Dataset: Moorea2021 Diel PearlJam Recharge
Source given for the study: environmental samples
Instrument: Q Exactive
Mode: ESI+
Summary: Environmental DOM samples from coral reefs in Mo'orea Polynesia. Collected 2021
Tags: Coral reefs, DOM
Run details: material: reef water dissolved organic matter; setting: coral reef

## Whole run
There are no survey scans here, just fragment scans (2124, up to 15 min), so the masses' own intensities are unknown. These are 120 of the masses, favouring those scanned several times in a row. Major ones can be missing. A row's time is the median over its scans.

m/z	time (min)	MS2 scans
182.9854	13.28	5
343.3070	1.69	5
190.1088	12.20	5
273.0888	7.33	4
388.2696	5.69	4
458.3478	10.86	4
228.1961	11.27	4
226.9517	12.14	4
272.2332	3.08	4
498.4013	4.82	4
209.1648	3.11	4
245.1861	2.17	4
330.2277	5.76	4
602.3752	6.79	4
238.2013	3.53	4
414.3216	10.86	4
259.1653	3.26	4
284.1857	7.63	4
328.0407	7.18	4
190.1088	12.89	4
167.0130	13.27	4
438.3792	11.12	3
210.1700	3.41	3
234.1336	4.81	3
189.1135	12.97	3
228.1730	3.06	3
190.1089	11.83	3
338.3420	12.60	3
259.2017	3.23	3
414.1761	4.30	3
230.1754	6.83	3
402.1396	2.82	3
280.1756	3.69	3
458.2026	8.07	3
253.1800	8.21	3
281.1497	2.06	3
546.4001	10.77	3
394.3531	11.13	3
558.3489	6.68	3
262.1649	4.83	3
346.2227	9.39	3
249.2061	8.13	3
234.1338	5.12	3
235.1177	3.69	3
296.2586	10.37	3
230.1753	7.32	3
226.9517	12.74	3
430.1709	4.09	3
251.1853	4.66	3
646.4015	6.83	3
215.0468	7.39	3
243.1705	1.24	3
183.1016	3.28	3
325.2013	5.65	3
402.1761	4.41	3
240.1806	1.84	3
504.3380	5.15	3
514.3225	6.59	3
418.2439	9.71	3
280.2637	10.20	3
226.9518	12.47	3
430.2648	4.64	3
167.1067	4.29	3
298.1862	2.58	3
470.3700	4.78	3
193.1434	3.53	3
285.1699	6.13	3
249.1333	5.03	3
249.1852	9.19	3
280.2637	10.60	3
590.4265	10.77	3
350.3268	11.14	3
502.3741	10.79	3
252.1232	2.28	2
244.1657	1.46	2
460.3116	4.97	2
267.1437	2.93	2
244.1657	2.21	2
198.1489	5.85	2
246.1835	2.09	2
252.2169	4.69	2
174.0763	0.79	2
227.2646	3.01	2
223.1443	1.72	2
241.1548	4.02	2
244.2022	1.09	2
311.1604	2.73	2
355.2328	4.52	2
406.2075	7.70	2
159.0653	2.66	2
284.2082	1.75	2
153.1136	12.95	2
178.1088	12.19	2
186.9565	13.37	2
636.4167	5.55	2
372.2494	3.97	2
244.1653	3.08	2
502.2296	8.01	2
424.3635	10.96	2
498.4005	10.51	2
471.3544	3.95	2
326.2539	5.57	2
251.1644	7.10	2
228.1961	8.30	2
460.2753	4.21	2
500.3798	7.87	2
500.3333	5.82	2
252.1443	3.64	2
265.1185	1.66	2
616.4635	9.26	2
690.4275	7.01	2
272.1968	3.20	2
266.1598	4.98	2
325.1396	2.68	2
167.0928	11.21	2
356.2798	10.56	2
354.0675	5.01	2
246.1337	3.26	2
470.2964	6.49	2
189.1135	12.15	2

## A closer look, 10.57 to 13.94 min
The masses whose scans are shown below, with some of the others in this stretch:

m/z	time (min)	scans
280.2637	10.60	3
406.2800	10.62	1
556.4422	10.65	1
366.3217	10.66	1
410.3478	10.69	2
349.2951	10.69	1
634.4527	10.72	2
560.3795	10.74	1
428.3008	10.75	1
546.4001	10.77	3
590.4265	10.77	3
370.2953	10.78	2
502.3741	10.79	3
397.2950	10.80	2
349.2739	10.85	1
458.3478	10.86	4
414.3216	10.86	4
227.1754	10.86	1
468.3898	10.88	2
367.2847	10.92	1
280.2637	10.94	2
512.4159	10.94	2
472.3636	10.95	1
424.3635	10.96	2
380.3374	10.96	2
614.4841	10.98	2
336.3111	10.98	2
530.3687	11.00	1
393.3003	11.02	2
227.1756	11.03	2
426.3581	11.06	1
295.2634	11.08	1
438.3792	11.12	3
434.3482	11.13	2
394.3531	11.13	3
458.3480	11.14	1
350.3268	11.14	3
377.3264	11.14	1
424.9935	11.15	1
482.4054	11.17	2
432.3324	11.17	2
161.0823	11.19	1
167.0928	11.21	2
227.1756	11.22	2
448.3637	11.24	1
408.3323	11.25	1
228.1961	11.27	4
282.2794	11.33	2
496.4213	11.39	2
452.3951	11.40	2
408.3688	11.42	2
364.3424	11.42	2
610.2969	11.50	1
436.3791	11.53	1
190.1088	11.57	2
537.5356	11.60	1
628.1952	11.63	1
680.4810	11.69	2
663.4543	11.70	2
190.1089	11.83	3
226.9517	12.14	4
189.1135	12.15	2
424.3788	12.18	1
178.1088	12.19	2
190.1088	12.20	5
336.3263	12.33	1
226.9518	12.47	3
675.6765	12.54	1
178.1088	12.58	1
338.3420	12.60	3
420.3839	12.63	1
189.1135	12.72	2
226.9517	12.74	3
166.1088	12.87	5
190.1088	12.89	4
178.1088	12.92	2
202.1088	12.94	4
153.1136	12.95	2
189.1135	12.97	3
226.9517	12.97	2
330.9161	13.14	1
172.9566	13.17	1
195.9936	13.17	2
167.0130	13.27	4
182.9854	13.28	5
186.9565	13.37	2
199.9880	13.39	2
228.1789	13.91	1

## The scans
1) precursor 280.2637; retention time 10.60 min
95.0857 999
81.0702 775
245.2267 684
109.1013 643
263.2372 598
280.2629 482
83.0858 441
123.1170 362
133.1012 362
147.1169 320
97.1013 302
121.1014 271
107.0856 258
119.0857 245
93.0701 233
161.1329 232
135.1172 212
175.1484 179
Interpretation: Ion formula C18H34NO+; adduct and structure open. Confidence 0.99. Class: Fatty Acyls.
Annotated peaks:
  81.0702 C6H9+
  83.0858 C6H11+
  93.0701 C7H9+
  95.0857 C7H11+
  97.1013 C7H13+
  107.0856 C8H11+
  109.1013 C8H13+
  119.0857 C9H11+
  121.1014 C9H13+
  123.1170 C9H15+
  133.1012 C10H13+
  135.1172 C10H15+
  147.1169 C11H15+
  245.2267 C18H29+ (loss of H2O + NH3)
  263.2372 C18H31O+ (loss of NH3)
  280.2629 C18H34NO+ (precursor)

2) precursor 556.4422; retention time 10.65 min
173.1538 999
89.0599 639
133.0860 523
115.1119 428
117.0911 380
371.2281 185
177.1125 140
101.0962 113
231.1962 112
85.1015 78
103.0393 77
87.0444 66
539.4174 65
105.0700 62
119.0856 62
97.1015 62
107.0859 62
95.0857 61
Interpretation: Ion C28H62NO9+, likely [M+NH4]+ of C28H58O9; structure open. Confidence 0.99. Class: Organooxygen compounds.
Annotated peaks:
  85.1015 C6H13+
  87.0444 C4H7O2+
  89.0599 C4H9O2+
  95.0857 C7H11+
  97.1015 C7H13+
  101.0962 C6H13O+
  103.0393 C4H7O3+
  105.0700 C8H9+
  107.0859 C8H11+
  115.1119 C7H15O+
  117.0911 C6H13O2+
  119.0856 C9H11+
  133.0860 C6H13O3+
  173.1538 C10H21O2+
  177.1125 C8H17O4+
  231.1962 C13H27O3+
  371.2281 C16H35O9+
  539.4174 C28H59O9+ (loss of NH3)

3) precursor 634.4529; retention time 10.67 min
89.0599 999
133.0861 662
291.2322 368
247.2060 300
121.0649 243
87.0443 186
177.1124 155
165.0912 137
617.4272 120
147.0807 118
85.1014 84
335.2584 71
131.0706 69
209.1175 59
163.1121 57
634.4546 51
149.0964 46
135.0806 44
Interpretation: [M+NH4]+ of Nonoxynol-9 (C33H60O10); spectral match. CCCCCCCCCc1ccc(OCCOCCOCCOCCOCCOCCOCCOCCOCCO)cc1.
Annotated peaks:
  85.1014 C6H13+
  87.0443 C4H7O2+
  89.0599 C4H9O2+
  121.0649 C8H9O+
  131.0706 C6H11O3+
  133.0861 C6H13O3+
  135.0806 C9H11O+
  147.0807 C10H11O+
  149.0964 C10H13O+
  163.1121 C11H15O+
  165.0912 C10H13O2+
  177.1124 C8H17O4+
  209.1175 C12H17O3+
  247.2060 C17H27O+
  291.2322 C19H31O2+
  335.2584 C21H35O3+
  617.4272 C33H61O10+ (loss of NH3)
  634.4546 C33H64NO10+ (precursor)

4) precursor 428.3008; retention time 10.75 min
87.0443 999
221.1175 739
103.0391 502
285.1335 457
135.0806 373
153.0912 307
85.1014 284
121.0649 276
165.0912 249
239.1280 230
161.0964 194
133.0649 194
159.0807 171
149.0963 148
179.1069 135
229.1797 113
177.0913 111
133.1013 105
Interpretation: Ion formula C23H42NO6+; adduct and structure open. Confidence 0.98.
Annotated peaks:
  85.1014 C6H13+
  87.0443 C4H7O2+
  103.0391 C4H7O3+
  121.0649 C8H9O+
  133.0649 C9H9O+
  133.1013 C10H13+
  135.0806 C9H11O+
  149.0963 C10H13O+
  153.0912 C9H13O2+
  159.0807 C11H11O+
  161.0964 C11H13O+
  165.0912 C10H13O2+
  177.0913 C11H13O2+
  179.1069 C11H15O2+
  221.1175 C13H17O3+
  229.1797 C13H25O3+
  239.1280 C13H19O4+
  285.1335 C14H21O6+

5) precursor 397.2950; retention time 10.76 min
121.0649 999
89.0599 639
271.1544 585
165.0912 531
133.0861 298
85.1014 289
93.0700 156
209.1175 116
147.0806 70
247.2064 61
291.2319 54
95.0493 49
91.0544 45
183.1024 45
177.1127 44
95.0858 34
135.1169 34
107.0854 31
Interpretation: Ion formula C23H41O5+; adduct and structure open. Confidence 1.00.
Annotated peaks:
  85.1014 C6H13+
  91.0544 C7H7+
  93.0700 C7H9+
  95.0493 C6H7O+
  121.0649 C8H9O+
  147.0806 C10H11O+
  165.0912 C10H13O2+
  183.1024 C10H15O3+
  209.1175 C12H17O3+
  247.2064 C17H27O+
  271.1544 C14H23O5+
  291.2319 C19H31O2+

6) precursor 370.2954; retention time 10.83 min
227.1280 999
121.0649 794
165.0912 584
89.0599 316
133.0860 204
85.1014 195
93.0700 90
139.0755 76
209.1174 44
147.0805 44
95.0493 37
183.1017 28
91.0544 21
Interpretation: Ion C21H40NO4+, likely [M+NH4]+ of C21H36O4; structure open. Confidence 0.99. Class: Phenol ethers.
Annotated peaks:
  85.1014 C6H13+
  93.0700 C7H9+
  121.0649 C8H9O+
  139.0755 C8H11O2+
  147.0805 C10H11O+
  165.0912 C10H13O2+
  227.1280 C12H19O4+
Candidates for C21H36O4 [M+NH4]+, with the chance of each:
  29% CCCCCCC(C)(C)c1ccc(OCCOCCOCCO)cc1
  71% something else

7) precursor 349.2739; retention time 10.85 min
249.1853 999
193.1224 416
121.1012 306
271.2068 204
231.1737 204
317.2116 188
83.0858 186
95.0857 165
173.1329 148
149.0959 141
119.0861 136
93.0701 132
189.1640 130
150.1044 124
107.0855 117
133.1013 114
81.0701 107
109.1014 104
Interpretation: Ion formula C22H37O3+; adduct and structure open. Confidence 0.96.
Annotated peaks:
  81.0701 C6H9+
  83.0858 C6H11+
  93.0701 C7H9+
  95.0857 C7H11+
  107.0855 C8H11+
  109.1014 C8H13+
  119.0861 C9H11+
  121.1012 C9H13+
  133.1013 C10H13+
  149.0959 C10H13O+
  150.1044 C10H14O+•
  173.1329 C13H17+
  189.1640 C14H21+
  193.1224 C12H17O2+
  231.1737 C16H23O+
  249.1853 C16H25O2+
  271.2068 C19H27O+

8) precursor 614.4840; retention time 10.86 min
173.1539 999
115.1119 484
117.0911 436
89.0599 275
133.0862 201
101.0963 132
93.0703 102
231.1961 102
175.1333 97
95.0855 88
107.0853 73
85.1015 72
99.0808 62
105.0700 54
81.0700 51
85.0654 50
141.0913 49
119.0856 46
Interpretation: Ion C31H68NO10+, likely [M+NH4]+ of C31H64O10; structure open. Confidence 0.93. Class: Organooxygen compounds.
Annotated peaks:
  81.0700 C6H9+
  85.0654 C5H9O+
  85.1015 C6H13+
  89.0599 C4H9O2+
  93.0703 C7H9+
  95.0855 C7H11+
  99.0808 C6H11O+
  101.0963 C6H13O+
  105.0700 C8H9+
  107.0853 C8H11+
  115.1119 C7H15O+
  117.0911 C6H13O2+
  119.0856 C9H11+
  133.0862 C6H13O3+
  141.0913 C8H13O2+
  173.1539 C10H21O2+
  175.1333 C9H19O3+
  231.1961 C13H27O3+
Candidates for C31H64O10 [M+NH4]+, with the chance of each:
  43% CCCCOCC(C)OCC(C)OCC(C)OCC(C)OCC(C)OCC(C)OCC(C)OCC(C)OCC(C)O
  14% CCCCOC(C)COC(C)COC(C)COC(C)COC(C)COC(C)COC(C)COC(C)COC(C)CO
  43% something else

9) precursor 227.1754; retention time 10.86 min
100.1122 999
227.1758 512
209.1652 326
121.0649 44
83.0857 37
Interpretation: Ion formula C12H23N2O2+; adduct and structure open. Confidence 1.00.
Annotated peaks:
  100.1122 C6H14N+
  121.0649 C8H9O+
  209.1652 C12H21N2O+ (loss of H2O)
  227.1758 C12H23N2O2+ (precursor)

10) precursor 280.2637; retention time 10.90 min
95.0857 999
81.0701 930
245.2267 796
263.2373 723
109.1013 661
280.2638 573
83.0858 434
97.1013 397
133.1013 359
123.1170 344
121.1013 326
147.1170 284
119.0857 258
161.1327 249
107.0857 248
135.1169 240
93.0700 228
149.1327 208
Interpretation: Ion formula C18H34NO+; adduct and structure open. Confidence 0.99. Class: Fatty Acyls.
Annotated peaks:
  81.0701 C6H9+
  83.0858 C6H11+
  93.0700 C7H9+
  95.0857 C7H11+
  97.1013 C7H13+
  107.0857 C8H11+
  109.1013 C8H13+
  119.0857 C9H11+
  121.1013 C9H13+
  123.1170 C9H15+
  133.1013 C10H13+
  135.1169 C10H15+
  147.1170 C11H15+
  149.1327 C11H17+
  245.2267 C18H29+ (loss of H2O + NH3)
  263.2373 C18H31O+ (loss of NH3)
  280.2638 C18H34NO+ (precursor)

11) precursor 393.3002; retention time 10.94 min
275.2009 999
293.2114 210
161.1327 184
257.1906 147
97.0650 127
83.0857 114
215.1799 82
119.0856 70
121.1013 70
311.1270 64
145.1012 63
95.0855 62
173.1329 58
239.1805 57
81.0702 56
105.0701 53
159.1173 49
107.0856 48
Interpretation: Ion C24H41O4+, likely [M+H]+ of C24H40O4; structure open. Confidence 0.71.
Annotated peaks:
  81.0702 C6H9+
  83.0857 C6H11+
  95.0855 C7H11+
  97.0650 C6H9O+
  105.0701 C8H9+
  107.0856 C8H11+
  119.0856 C9H11+
  121.1013 C9H13+
  145.1012 C11H13+
  159.1173 C12H15+
  161.1327 C12H17+
  173.1329 C13H17+
  215.1799 C16H23+
  275.2009 C18H27O2+
  293.2114 C18H29O3+

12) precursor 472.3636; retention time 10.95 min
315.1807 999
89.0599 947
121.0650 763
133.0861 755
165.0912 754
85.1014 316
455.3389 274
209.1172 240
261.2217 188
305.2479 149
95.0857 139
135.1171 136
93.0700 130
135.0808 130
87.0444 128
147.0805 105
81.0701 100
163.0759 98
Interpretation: Ion formula C26H50NO6+; adduct and structure open. Confidence 1.00. Class: Benzene and substituted derivatives.
Annotated peaks:
  81.0701 C6H9+
  85.1014 C6H13+
  87.0444 C4H7O2+
  93.0700 C7H9+
  95.0857 C7H11+
  121.0650 C8H9O+
  135.0808 C9H11O+
  135.1171 C10H15+
  147.0805 C10H11O+
  163.0759 C10H11O2+
  165.0912 C10H13O2+
  209.1172 C12H17O3+
  315.1807 C16H27O6+
  455.3389 C26H47O6+ (loss of NH3)

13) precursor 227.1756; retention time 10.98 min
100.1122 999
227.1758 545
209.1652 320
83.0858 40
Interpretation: Ion formula C12H23N2O2+; adduct and structure open. Confidence 1.00.
Annotated peaks:
  100.1122 C6H14N+
  209.1652 C12H21N2O+ (loss of H2O)
  227.1758 C12H23N2O2+ (precursor)

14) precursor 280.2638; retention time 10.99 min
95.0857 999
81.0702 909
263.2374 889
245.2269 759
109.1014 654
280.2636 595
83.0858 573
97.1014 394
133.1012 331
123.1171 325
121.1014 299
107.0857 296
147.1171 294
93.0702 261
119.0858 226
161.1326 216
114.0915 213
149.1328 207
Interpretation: Ion formula C18H34NO+; adduct and structure open. Confidence 0.99. Class: Fatty Acyls.
Annotated peaks:
  81.0702 C6H9+
  83.0858 C6H11+
  93.0702 C7H9+
  95.0857 C7H11+
  97.1014 C7H13+
  107.0857 C8H11+
  109.1014 C8H13+
  114.0915 C6H12NO+
  119.0858 C9H11+
  121.1014 C9H13+
  123.1171 C9H15+
  133.1012 C10H13+
  147.1171 C11H15+
  149.1328 C11H17+
  245.2269 C18H29+ (loss of H2O + NH3)
  263.2374 C18H31O+ (loss of NH3)
  280.2636 C18H34NO+ (precursor)

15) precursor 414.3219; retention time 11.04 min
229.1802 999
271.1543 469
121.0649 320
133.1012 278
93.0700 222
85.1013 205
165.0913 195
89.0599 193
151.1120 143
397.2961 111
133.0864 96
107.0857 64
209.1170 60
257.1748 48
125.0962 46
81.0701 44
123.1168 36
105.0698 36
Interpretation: Ion formula C23H44NO5+; adduct and structure open. Confidence 1.00.
Annotated peaks:
  81.0701 C6H9+
  85.1013 C6H13+
  93.0700 C7H9+
  107.0857 C8H11+
  121.0649 C8H9O+
  125.0962 C8H13O+
  133.1012 C10H13+
  151.1120 C10H15O+
  165.0913 C10H13O2+
  209.1170 C12H17O3+
  229.1802 C13H25O3+
  257.1748 C14H25O4+
  271.1543 C14H23O5+
  397.2961 C23H41O5+ (loss of NH3)

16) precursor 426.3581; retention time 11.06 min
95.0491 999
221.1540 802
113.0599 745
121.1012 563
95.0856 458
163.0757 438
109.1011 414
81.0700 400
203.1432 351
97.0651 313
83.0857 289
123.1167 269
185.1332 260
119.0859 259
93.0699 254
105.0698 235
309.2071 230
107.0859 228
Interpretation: Ion formula C25H48NO4+; adduct and structure open. Confidence 0.94.
Annotated peaks:
  81.0700 C6H9+
  83.0857 C6H11+
  93.0699 C7H9+
  95.0491 C6H7O+
  95.0856 C7H11+
  97.0651 C6H9O+
  105.0698 C8H9+
  107.0859 C8H11+
  109.1011 C8H13+
  113.0599 C6H9O2+
  119.0859 C9H11+
  121.1012 C9H13+
  123.1167 C9H15+
  163.0757 C10H11O2+
  185.1332 C14H17+
  203.1432 C14H19O+
  221.1540 C14H21O2+

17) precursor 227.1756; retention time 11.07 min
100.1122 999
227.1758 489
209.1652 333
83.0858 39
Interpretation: Ion formula C12H23N2O2+; adduct and structure open. Confidence 1.00.
Annotated peaks:
  100.1122 C6H14N+
  209.1652 C12H21N2O+ (loss of H2O)
  227.1758 C12H23N2O2+ (precursor)

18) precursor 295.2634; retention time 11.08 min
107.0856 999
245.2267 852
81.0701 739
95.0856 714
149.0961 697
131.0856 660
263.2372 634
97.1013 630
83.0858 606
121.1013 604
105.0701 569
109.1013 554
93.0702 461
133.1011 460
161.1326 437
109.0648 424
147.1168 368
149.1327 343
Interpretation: Ion formula C19H35O2+; adduct and structure open. Confidence 1.00. Class: Fatty Acyls.
Annotated peaks:
  81.0701 C6H9+
  83.0858 C6H11+
  93.0702 C7H9+
  95.0856 C7H11+
  97.1013 C7H13+
  105.0701 C8H9+
  107.0856 C8H11+
  109.0648 C7H9O+
  109.1013 C8H13+
  121.1013 C9H13+
  131.0856 C10H11+
  133.1011 C10H13+
  147.1168 C11H15+
  149.0961 C10H13O+
  149.1327 C11H17+
  161.1326 C12H17+
  245.2267 C18H29+
  263.2372 C18H31O+ (loss of CH4O)

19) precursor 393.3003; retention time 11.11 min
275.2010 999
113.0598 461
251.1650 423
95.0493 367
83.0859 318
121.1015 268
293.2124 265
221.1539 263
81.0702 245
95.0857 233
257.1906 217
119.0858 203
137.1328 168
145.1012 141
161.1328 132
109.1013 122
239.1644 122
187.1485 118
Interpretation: Ion formula C24H41O4+; adduct and structure open. Confidence 0.99.
Annotated peaks:
  81.0702 C6H9+
  83.0859 C6H11+
  95.0493 C6H7O+
  95.0857 C7H11+
  109.1013 C8H13+
  113.0598 C6H9O2+
  119.0858 C9H11+
  121.1015 C9H13+
  137.1328 C10H17+
  145.1012 C11H13+
  161.1328 C12H17+
  187.1485 C14H19+
  221.1539 C14H21O2+
  239.1644 C14H23O3+
  251.1650 C15H23O3+
  275.2010 C18H27O2+
  293.2124 C18H29O3+

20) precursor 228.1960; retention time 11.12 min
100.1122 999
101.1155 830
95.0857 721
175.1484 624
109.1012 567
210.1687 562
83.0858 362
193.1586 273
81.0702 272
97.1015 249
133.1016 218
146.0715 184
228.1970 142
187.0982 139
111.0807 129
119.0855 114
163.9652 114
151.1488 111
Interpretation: Ion formula C13H26NO2+; adduct and structure open. Confidence 1.00.
Annotated peaks:
  81.0702 C6H9+
  83.0858 C6H11+
  95.0857 C7H11+
  97.1015 C7H13+
  100.1122 C6H14N+
  109.1012 C8H13+
  111.0807 C7H11O+
  119.0855 C9H11+
  133.1016 C10H13+
  151.1488 C11H19+ (loss of C2H7NO2)
  175.1484 C13H19+ (loss of 2 H2O + NH3)
  193.1586 C13H21O+ (loss of H2O + NH3)
  228.1970 C13H26NO2+ (precursor)

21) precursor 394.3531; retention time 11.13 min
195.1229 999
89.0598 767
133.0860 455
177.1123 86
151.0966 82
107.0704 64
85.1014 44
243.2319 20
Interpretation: Ion C21H48NO5+, likely [M+NH4]+ of C21H44O5; structure open. Confidence 0.98. Class: Organooxygen compounds.
Annotated peaks:
  85.1014 C6H13+
  107.0704 C4H11O3+
  151.0966 C6H15O4+
  195.1229 C8H19O5+
Candidates for C21H44O5 [M+NH4]+, with the chance of each:
  13% 2-[2-[2-(2-tridecoxyethoxy)ethoxy]ethoxy]ethanol, CCCCCCCCCCCCCOCCOCCOCCOCCO
  6% 2-[2-[2-(2-tridecan-7-yloxyethoxy)ethoxy]ethoxy]ethanol, CCCCCCC(CCCCCC)OCCOCCOCCOCCO
  4% CCCCCCCCCCCC(C)OCCOCCOCCOCCO (in silico)
  77% something else

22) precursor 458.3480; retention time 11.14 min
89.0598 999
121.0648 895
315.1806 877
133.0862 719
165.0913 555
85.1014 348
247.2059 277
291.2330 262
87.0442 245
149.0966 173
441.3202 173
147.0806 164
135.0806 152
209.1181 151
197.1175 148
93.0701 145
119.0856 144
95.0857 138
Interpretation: Ion formula C25H48NO6+; adduct and structure open. Confidence 1.00. Class: Benzene and substituted derivatives.
Annotated peaks:
  85.1014 C6H13+
  87.0442 C4H7O2+
  93.0701 C7H9+
  95.0857 C7H11+
  119.0856 C9H11+
  121.0648 C8H9O+
  135.0806 C9H11O+
  147.0806 C10H11O+
  149.0966 C10H13O+
  165.0913 C10H13O2+
  197.1175 C11H17O3+
  209.1181 C12H17O3+
  247.2059 C17H27O+
  315.1806 C16H27O6+
  441.3202 C25H45O6+ (loss of NH3)

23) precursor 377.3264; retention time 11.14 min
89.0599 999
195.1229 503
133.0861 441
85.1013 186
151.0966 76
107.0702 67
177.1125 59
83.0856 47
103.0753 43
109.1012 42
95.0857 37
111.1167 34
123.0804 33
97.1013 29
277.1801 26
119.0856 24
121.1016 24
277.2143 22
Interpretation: Comes out with scan 21, and the two masses fit one molecule, C21H44O5, as [M+NH4]+ there and [M+H]+ here. [M+H]+ of C21H44O5; a weak lead is 2-[2-[2-(2-tridecoxyethoxy)ethoxy]ethoxy]ethanol, CCCCCCCCCCCCCOCCOCCOCCOCCO or something close to it. Confidence 0.62. Class: Organooxygen compounds.
Annotated peaks:
  83.0856 C6H11+
  85.1013 C6H13+
  103.0753 C5H11O2+
  107.0702 C4H11O3+
  109.1012 C8H13+
  151.0966 C6H15O4+
  195.1229 C8H19O5+

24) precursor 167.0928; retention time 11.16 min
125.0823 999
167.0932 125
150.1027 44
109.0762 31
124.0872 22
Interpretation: Ion C7H11N4O+, likely [M+H]+ of C7H10N4O; structure open. Confidence 0.95. Class: Organonitrogen compounds.
Annotated peaks:
  125.0823 C5H9N4+ (loss of C2H2O)
  167.0932 C7H11N4O+ (precursor)
Candidates for C7H10N4O [M+H]+, with the chance of each:
  6% CC(=O)Nc1nc(C)nc(C)n1 (in silico)
  5% CC(=O)Nc1nnc(C)c(C)n1 (in silico)
  4% N-[6-(methylamino)pyrimidin-4-yl]acetamide, CNc1cc(NC(C)=O)ncn1
  85% something else

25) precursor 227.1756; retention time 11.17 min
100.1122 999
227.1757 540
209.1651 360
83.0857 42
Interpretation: Ion formula C12H23N2O2+; adduct and structure open. Confidence 1.00.
Annotated peaks:
  83.0857 C6H11+
  100.1122 C6H14N+
  209.1651 C12H21N2O+ (loss of H2O)
  227.1757 C12H23N2O2+ (precursor)

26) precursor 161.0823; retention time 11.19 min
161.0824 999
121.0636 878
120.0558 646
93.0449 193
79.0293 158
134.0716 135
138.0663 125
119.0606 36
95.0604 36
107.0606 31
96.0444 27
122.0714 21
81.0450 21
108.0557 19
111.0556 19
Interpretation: Ion formula C8H9N4+; adduct and structure open. Confidence 1.00.
Annotated peaks:
  79.0293 C4H3N2+ (loss of C4H6N2)
  93.0449 C5H5N2+ (loss of C3H4N2)
  95.0604 C5H7N2+ (loss of C3H2N2)
  119.0606 C7H7N2+ (loss of CH2N2)
  120.0558 C6H6N3+ (loss of C2H3N)
  121.0636 C6H7N3+•
  134.0716 C7H8N3+ (loss of HCN)
  161.0824 C8H9N4+ (precursor)

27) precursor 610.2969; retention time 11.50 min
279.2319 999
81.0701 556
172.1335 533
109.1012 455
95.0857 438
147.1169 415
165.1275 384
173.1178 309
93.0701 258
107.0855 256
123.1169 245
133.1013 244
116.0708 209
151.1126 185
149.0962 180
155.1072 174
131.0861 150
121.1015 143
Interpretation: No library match. Tentative formulas, best first: C41H40NO4+ 0.14; C29H44N3O11+ 0.12. Fragments with one fitting formula: 173.1178 C9H17O3+, 172.1335 C9H18NO2+, 165.1275 C11H17O+, 155.1072 C9H15O2+, 149.0962 C10H13O+, 147.1169 C11H15+, 133.1013 C10H13+, 131.0861 C10H11+, 123.1169 C9H15+, 121.1015 C9H13+, 116.0708 C5H10NO2+, 109.1012 C8H13+, 107.0855 C8H11+, 95.0857 C7H11+, 93.0701 C7H9+, 81.0701 C6H9+.

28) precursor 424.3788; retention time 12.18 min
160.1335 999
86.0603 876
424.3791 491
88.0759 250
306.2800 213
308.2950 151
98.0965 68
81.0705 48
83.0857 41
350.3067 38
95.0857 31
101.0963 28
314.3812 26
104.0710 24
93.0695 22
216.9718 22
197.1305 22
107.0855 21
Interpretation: Ion C26H50NO3+, likely [M+H]+ of C26H49NO3; structure open. Confidence 0.73.
Annotated peaks:
  81.0705 C6H9+
  83.0857 C6H11+
  86.0603 C4H8NO+
  88.0759 C4H10NO+
  98.0965 C6H12N+
  160.1335 C8H18NO2+
  306.2800 C20H36NO+
  308.2950 C20H38NO+
  424.3791 C26H50NO3+ (precursor)

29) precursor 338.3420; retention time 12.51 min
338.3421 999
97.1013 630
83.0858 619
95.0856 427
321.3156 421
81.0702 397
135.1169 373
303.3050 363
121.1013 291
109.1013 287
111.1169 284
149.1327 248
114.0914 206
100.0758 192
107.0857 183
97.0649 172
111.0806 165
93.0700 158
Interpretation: Ion formula C22H44NO+; adduct and structure open. Confidence 1.00. Class: Fatty Acyls. Possibly formed in the source.
Annotated peaks:
  81.0702 C6H9+
  83.0858 C6H11+
  93.0700 C7H9+
  95.0856 C7H11+
  97.0649 C6H9O+
  97.1013 C7H13+
  100.0758 C5H10NO+
  107.0857 C8H11+
  109.1013 C8H13+
  111.0806 C7H11O+
  111.1169 C8H15+
  114.0914 C6H12NO+
  121.1013 C9H13+
  135.1169 C10H15+
  149.1327 C11H17+
  303.3050 C22H39+ (loss of H2O + NH3)
  321.3156 C22H41O+ (loss of NH3)
  338.3421 C22H44NO+ (precursor)

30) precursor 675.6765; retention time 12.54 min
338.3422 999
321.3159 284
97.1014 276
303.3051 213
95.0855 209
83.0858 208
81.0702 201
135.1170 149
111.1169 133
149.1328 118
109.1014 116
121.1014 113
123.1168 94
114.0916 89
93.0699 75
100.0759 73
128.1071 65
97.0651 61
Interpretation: Ion formula C44H87N2O2+; adduct and structure open. Confidence 0.99. Class: Fatty Acyls.
Annotated peaks:
  81.0702 C6H9+
  83.0858 C6H11+
  93.0699 C7H9+
  95.0855 C7H11+
  97.0651 C6H9O+
  97.1014 C7H13+
  100.0759 C5H10NO+
  109.1014 C8H13+
  111.1169 C8H15+
  114.0916 C6H12NO+
  121.1014 C9H13+
  123.1168 C9H15+
  128.1071 C7H14NO+
  135.1170 C10H15+
  149.1328 C11H17+
  303.3051 C22H39+
  321.3159 C22H41O+
  338.3422 C22H44NO+

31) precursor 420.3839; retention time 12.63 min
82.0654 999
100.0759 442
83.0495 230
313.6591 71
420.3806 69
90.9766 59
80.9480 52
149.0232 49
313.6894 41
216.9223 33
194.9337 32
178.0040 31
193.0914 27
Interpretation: Ion formula C27H50NO2+; adduct and structure open. Confidence 0.94.
Annotated peaks:
  82.0654 C5H8N+
  83.0495 C5H7O+
  100.0759 C5H10NO+
  420.3806 C27H50NO2+ (precursor)

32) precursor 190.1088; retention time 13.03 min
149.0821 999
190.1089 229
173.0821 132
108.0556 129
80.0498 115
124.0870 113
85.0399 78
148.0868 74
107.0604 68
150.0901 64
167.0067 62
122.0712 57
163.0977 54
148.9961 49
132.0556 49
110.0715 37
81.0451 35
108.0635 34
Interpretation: Ion formula C9H12N5+; adduct and structure open. Confidence 0.99.
Annotated peaks:
  80.0498 C5H6N+
  107.0604 C6H7N2+ (loss of C3H5N3)
  108.0556 C5H6N3+ (loss of C4H6N2)
  122.0712 C6H8N3+ (loss of C3H4N2)
  124.0870 C6H10N3+ (loss of C3H2N2)
  132.0556 C7H6N3+ (loss of C2H6N2)
  148.0868 C8H10N3+ (loss of CH2N2)
  149.0821 C7H9N4+ (loss of C2H3N)
  163.0977 C8H11N4+ (loss of HCN)
  173.0821 C9H9N4+ (loss of NH3)
  190.1089 C9H12N5+ (precursor)

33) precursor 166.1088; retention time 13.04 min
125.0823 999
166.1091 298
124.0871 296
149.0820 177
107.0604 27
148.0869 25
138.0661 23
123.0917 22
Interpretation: Ion formula C7H12N5+; adduct and structure open. Confidence 1.00.
Annotated peaks:
  124.0871 C6H10N3+ (loss of CH2N2)
  125.0823 C5H9N4+ (loss of C2H3N)
  149.0820 C7H9N4+ (loss of NH3)
  166.1091 C7H12N5+ (precursor)

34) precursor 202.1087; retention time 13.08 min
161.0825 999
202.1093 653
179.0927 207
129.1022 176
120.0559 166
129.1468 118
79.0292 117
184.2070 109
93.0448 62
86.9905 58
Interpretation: Ion formula probably C10H12N5+. Confidence 0.87.
Annotated peaks:
  79.0292 C4H3N2+
  93.0448 C5H5N2+
  120.0559 C6H6N3+ (loss of C4H6N2)
  161.0825 C8H9N4+ (loss of C2H3N)
  202.1093 C10H12N5+ (precursor)

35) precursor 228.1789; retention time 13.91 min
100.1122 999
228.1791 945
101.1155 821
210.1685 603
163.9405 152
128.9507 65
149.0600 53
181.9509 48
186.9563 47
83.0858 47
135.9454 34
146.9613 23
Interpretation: Ion formula C12H23N2O2+; adduct and structure open. What was isolated is the M+1 isotope of that ion.

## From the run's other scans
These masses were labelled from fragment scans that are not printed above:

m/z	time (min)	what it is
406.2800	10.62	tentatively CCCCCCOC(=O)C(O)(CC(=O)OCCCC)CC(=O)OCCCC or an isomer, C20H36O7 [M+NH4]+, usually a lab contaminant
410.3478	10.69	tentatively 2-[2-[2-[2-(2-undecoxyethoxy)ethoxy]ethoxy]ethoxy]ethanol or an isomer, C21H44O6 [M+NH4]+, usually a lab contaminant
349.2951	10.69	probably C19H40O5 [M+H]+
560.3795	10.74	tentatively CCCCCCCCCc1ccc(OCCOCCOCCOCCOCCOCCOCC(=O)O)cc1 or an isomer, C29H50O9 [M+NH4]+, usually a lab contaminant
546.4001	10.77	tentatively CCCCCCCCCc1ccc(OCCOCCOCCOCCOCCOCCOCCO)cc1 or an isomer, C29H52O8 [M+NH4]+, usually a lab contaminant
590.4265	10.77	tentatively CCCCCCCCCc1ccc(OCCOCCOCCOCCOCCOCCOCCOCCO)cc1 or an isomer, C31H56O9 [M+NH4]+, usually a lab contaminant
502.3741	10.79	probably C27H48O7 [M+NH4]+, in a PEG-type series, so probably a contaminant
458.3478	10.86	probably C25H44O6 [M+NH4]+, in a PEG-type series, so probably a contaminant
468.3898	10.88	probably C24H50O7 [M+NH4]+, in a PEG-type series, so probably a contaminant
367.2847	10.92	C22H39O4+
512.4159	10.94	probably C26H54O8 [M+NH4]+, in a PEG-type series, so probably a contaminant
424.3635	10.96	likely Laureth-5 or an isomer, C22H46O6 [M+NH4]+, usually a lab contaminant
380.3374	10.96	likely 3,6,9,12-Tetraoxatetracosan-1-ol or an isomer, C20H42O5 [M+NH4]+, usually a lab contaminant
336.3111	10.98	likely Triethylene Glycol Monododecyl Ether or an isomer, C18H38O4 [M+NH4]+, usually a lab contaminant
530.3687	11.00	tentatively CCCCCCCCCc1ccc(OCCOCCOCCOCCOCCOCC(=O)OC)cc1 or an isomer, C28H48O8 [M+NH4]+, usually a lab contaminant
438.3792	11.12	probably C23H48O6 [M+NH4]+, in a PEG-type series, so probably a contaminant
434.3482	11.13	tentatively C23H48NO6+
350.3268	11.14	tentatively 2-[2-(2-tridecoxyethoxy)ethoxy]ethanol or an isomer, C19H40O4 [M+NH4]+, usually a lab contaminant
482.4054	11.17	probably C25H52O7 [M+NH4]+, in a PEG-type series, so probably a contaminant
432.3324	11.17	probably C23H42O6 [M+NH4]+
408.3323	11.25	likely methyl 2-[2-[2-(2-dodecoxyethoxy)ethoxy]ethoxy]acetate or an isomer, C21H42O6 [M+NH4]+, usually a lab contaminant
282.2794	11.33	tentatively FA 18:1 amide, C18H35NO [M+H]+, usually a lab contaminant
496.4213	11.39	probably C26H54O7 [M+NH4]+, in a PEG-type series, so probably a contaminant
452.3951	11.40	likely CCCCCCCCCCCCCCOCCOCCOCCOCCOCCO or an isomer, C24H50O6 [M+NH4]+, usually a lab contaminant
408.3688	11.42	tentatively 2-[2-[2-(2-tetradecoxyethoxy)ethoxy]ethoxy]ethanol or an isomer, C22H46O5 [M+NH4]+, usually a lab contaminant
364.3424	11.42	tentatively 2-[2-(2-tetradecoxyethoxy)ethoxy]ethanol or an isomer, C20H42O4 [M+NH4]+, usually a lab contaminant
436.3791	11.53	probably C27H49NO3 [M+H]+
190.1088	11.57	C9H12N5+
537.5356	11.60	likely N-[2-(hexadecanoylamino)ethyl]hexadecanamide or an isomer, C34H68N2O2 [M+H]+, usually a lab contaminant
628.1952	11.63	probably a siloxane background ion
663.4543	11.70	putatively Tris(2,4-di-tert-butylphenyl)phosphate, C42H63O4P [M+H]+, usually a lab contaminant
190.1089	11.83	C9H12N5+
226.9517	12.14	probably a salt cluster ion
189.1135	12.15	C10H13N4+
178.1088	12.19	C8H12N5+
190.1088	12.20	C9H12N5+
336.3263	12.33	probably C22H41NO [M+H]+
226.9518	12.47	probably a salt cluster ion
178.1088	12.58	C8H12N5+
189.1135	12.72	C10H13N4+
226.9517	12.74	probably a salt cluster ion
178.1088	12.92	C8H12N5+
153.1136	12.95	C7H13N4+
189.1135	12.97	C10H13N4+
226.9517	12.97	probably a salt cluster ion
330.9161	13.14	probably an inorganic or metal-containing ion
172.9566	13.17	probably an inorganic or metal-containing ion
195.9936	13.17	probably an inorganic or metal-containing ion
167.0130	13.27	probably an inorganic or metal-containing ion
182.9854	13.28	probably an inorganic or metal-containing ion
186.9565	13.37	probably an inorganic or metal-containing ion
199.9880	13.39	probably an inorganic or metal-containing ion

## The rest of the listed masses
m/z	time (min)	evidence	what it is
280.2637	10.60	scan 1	C18H34NO+
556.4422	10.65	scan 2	probably C28H58O9 [M+NH4]+, in a PEG-type series, so probably a contaminant
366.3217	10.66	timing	probably [M+NH4]+ of the molecule that gives 349.2951 (C19H40O5)
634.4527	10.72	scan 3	putatively Nonoxynol-9, C33H60O10 [M+NH4]+, usually a lab contaminant
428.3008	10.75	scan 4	C23H42NO6+
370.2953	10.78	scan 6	probably C21H36O4 [M+NH4]+, in a PEG-type series, so probably a contaminant
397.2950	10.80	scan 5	C23H41O5+
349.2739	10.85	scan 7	C22H37O3+
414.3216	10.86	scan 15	C23H44NO5+, in a PEG-type series, so probably a contaminant
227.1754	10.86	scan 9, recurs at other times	C12H23N2O2+ (perhaps background, or a peak's tail)
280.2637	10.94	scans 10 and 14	C18H34NO+
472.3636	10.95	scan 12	C26H50NO6+
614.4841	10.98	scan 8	probably C31H64O10 [M+NH4]+
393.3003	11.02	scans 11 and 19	probably C24H40O4 [M+H]+
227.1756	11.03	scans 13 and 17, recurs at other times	C12H23N2O2+ (perhaps background, or a peak's tail)
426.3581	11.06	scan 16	C25H48NO4+
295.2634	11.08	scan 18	C19H35O2+
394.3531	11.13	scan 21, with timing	probably [M+NH4]+ of the molecule that gives 377.3264 (C21H44O5), usually a lab contaminant
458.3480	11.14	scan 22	C25H48NO6+, in a PEG-type series, so probably a contaminant
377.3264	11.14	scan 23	tentatively 2-[2-[2-(2-tridecoxyethoxy)ethoxy]ethoxy]ethanol or an isomer, C21H44O5 [M+H]+, usually a lab contaminant
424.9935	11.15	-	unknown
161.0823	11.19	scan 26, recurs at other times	C8H9N4+ (perhaps background, or a peak's tail)
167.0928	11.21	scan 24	probably C7H10N4O [M+H]+
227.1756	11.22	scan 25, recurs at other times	C12H23N2O2+ (perhaps background, or a peak's tail)
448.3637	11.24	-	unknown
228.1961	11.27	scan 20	C13H26NO2+
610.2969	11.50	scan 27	unknown
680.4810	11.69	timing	probably [M+NH4]+ of the molecule that gives 663.4543 (putatively Tris(2,4-di-tert-butylphenyl)phosphate), usually a lab contaminant
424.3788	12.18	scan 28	probably C26H49NO3 [M+H]+
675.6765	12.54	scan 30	C44H87N2O2+
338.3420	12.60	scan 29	C22H44NO+
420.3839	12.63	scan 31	C27H50NO2+
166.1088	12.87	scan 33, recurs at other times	C7H12N5+ (perhaps background, or a peak's tail)
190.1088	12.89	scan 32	C9H12N5+
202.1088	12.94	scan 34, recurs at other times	tentatively C10H12N5+ (perhaps background, or a peak's tail)
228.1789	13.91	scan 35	perhaps an isotope peak of C12H23N2O2+

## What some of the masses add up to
- At 10.69 min, 2 masses probably come from one molecule, C19H40O5: 349.2951 [M+H]+ and 366.3217 [M+NH4]+.
- At 11.14 min, 2 masses probably come from one molecule, tentatively 2-[2-[2-(2-tridecoxyethoxy)ethoxy]ethoxy]ethanol or an isomer (C21H44O5), usually a lab contaminant: 377.3264 [M+H]+ and 394.3531 [M+NH4]+.
- At 11.70 min, 2 masses probably come from one molecule, putatively Tris(2,4-di-tert-butylphenyl)phosphate (C42H63O4P), usually a lab contaminant: 663.4543 [M+H]+ and 680.4810 [M+NH4]+.